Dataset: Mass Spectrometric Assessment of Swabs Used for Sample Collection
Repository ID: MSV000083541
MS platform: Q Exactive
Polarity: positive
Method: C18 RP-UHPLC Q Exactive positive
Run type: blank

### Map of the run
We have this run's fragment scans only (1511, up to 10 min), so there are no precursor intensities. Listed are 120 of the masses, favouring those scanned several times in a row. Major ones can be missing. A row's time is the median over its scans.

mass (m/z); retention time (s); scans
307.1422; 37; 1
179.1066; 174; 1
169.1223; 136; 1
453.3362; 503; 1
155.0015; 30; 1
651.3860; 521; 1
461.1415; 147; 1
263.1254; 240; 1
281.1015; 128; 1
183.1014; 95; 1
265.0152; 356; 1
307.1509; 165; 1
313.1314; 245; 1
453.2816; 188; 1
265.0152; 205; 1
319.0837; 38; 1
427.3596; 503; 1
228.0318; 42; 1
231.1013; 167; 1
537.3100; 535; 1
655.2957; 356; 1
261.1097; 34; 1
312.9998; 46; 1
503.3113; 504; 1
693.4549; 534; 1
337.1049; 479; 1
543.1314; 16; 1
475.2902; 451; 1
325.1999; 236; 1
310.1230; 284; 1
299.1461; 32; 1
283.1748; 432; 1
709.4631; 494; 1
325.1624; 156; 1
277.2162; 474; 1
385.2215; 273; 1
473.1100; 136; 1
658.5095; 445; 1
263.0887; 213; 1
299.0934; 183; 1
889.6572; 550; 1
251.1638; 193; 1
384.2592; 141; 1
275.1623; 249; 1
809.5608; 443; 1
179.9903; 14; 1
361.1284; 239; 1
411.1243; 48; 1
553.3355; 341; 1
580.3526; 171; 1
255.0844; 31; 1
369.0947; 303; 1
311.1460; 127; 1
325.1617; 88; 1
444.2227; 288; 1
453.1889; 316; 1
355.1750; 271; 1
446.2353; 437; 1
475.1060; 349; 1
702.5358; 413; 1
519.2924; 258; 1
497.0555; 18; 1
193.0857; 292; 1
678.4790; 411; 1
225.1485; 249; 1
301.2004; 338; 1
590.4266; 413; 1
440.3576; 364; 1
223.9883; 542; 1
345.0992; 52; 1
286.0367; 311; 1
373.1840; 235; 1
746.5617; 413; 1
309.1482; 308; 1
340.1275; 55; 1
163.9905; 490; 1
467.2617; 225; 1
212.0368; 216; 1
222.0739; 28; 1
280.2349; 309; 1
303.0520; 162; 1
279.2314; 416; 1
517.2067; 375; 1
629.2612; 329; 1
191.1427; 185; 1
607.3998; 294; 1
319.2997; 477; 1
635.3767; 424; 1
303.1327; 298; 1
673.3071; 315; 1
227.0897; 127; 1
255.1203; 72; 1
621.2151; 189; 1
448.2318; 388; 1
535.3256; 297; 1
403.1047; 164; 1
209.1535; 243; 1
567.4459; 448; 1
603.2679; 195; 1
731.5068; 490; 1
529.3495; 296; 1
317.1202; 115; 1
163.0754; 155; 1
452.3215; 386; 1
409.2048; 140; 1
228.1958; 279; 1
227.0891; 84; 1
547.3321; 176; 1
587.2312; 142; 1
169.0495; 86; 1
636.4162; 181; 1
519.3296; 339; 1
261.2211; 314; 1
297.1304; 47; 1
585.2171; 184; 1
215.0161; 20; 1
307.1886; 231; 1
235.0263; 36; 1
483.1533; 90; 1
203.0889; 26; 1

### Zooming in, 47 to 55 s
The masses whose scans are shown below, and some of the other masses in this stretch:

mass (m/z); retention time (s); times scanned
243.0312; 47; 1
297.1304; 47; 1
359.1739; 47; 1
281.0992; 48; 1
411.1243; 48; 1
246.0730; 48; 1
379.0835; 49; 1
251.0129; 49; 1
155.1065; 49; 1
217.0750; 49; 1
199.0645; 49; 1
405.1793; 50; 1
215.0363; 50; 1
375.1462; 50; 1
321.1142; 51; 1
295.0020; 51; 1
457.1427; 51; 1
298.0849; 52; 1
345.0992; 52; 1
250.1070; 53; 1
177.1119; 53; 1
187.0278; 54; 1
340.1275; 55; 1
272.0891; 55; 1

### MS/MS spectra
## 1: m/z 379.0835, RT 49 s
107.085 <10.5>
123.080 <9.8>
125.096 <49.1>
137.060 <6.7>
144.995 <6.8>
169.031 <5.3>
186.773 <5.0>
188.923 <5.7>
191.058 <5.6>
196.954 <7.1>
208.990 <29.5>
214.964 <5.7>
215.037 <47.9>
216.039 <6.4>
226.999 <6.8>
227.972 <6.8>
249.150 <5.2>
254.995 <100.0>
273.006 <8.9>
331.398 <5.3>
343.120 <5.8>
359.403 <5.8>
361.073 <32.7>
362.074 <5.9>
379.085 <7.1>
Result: Losses from the precursor: H2O to 361.073. Fragments with one fitting formula: 125.096 C8H13O+, 107.085 C8H11+.

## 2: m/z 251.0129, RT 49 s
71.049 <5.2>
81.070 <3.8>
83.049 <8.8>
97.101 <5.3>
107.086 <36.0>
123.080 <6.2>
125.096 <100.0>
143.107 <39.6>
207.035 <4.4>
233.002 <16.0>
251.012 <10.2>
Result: Losses from the precursor: H2O to 233.002.

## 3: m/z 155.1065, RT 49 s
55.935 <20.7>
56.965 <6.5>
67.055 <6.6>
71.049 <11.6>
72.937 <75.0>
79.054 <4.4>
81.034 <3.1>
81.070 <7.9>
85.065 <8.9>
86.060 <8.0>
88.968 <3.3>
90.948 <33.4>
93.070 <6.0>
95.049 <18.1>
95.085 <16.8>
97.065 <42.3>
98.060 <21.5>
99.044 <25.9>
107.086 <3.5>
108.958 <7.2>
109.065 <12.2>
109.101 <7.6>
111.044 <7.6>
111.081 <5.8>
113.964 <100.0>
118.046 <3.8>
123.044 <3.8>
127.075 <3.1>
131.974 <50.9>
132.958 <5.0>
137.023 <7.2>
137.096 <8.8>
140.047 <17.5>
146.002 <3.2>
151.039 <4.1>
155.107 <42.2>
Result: Ion C9H15O2+, likely [M+H]+ of C9H14O2; structure open. Much of the strong signal is not assigned to this ion.

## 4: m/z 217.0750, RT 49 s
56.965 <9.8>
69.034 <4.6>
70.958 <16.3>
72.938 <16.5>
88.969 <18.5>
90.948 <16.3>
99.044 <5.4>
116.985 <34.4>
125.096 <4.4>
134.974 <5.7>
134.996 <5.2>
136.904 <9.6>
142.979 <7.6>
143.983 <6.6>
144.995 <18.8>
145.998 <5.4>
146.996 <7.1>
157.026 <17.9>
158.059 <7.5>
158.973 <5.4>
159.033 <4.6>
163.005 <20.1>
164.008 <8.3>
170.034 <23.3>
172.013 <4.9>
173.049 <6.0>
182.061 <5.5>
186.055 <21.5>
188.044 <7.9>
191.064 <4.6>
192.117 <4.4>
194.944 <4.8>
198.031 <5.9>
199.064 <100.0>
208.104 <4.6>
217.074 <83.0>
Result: Reads as calcium adduct ion (CaC9H16NONa+).

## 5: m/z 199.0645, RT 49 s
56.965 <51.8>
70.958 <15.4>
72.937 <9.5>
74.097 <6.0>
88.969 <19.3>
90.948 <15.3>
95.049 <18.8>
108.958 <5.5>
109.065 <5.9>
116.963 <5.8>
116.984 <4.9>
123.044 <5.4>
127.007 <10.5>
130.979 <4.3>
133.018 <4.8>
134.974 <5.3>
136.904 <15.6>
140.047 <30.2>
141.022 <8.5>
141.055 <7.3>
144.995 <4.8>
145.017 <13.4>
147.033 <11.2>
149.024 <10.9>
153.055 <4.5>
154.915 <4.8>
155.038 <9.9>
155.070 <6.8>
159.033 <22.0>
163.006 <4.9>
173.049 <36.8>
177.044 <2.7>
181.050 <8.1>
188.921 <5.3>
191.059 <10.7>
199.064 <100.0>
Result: Fragments with one fitting formula: 123.044 C7H7O2+, 95.049 C6H7O+.

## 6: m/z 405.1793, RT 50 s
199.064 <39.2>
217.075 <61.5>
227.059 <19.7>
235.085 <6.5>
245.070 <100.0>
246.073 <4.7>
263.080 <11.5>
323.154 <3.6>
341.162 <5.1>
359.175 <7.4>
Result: Candidate ion formulas, none certain: C16H29N4O6S+ 0.08.

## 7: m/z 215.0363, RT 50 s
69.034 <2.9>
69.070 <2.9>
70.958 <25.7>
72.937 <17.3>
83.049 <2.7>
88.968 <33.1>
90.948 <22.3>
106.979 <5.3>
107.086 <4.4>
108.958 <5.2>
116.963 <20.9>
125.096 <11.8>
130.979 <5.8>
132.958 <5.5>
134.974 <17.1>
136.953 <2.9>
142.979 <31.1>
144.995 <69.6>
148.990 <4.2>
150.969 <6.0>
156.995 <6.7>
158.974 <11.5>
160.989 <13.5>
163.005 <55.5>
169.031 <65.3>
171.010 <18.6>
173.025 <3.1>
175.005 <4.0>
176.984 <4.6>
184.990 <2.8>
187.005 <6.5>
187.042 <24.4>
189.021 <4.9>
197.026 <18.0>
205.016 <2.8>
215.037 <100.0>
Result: Reads as iron adduct ion (FeC8H15O3+).

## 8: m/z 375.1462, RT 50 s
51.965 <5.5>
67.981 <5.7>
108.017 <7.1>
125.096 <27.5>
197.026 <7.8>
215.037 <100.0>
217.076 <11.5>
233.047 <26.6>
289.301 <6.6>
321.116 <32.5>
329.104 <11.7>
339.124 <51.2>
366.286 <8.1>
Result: Losses from the precursor: C2H6O to 329.104, 3 H2O to 321.116.

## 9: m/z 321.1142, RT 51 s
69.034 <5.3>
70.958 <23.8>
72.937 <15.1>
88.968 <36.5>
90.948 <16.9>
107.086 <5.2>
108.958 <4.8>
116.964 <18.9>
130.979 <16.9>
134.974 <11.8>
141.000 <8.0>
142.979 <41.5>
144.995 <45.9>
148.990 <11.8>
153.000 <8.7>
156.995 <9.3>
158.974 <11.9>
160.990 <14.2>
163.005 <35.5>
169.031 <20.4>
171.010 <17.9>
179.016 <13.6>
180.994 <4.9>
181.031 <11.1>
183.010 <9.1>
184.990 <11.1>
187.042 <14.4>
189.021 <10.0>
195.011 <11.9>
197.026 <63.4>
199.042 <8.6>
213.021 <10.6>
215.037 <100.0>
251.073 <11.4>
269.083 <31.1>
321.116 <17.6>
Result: Reads as iron adduct ion (FeC16H25O3+).

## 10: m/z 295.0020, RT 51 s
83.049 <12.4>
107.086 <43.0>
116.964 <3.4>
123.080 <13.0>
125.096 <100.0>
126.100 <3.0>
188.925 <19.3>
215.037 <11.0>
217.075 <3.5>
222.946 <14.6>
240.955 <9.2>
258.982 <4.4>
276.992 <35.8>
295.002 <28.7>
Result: Losses from the precursor: H2O to 276.992, HPO3 to 215.037. Fragments with one fitting formula: 83.049 C5H7O+.

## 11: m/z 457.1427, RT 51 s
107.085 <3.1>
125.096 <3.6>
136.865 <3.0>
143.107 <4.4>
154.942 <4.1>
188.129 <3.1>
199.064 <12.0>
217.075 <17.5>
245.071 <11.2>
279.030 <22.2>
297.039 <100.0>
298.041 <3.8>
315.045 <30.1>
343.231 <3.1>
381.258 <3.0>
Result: No annotation.

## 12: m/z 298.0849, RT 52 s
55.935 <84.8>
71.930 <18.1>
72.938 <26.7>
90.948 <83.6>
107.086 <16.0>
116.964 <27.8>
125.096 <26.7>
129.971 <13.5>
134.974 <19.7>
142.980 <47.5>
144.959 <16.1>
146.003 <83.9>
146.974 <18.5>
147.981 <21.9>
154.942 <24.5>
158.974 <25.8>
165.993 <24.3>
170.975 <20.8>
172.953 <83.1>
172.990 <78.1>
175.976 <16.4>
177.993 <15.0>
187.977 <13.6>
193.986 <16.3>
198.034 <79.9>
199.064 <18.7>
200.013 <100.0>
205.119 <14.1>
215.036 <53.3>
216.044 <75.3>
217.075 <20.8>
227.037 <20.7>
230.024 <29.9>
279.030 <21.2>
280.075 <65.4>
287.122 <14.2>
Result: Reads as iron adduct ion (FeC12H19N4Na+).

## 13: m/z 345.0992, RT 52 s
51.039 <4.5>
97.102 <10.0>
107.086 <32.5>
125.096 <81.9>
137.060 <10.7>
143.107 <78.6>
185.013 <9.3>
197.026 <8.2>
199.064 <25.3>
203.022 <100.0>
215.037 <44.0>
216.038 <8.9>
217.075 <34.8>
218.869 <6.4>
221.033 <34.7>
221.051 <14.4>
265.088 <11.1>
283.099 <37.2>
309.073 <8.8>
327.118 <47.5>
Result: Fragments with one fitting formula: 107.086 C8H11+, 97.102 C7H13+.

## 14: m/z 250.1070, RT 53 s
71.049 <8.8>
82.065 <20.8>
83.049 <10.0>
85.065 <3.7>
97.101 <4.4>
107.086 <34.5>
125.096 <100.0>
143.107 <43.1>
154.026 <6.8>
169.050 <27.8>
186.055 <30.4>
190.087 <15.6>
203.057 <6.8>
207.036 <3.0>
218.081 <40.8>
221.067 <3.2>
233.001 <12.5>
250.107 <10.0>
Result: Ion C13H16NO4+, likely [M+H]+ of C13H15NO4; structure open.

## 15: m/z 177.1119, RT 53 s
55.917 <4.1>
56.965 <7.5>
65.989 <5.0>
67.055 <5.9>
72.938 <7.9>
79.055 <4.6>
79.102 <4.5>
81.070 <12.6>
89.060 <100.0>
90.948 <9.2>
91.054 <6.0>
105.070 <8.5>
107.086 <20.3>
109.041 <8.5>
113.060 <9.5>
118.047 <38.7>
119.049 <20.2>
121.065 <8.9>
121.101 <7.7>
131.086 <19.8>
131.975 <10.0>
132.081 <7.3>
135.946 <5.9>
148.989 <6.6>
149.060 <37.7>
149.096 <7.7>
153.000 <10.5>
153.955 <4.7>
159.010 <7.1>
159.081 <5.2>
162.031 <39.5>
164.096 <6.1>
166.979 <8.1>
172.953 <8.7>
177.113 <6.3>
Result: Composition C8H17O4+; not identified further.

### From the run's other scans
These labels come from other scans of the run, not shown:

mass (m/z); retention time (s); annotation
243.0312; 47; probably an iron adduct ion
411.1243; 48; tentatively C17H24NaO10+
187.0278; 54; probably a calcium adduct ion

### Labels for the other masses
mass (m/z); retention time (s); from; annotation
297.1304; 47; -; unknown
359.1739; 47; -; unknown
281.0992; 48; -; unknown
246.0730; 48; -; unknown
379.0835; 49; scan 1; unknown
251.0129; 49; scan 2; unknown
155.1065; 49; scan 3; probably C9H14O2 [M+H]+ (the spectrum may be mixed)
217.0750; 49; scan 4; probably a calcium adduct ion
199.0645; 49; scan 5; unknown
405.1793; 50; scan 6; unknown
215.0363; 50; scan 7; probably an iron adduct ion
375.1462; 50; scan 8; unknown
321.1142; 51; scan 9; probably an iron adduct ion
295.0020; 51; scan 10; unknown
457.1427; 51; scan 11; unknown
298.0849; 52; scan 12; probably an iron adduct ion
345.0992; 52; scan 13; unknown
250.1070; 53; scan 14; probably C13H15NO4 [M+H]+
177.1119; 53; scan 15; probably C8H17O4+
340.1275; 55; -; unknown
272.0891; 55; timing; probably [M+Na]+ of the molecule that gives 250.1070 (C13H15NO4)

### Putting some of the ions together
- At 53 s, 2 masses probably come from one molecule, C13H15NO4: 250.1070 [M+H]+ and 272.0891 [M+Na]+.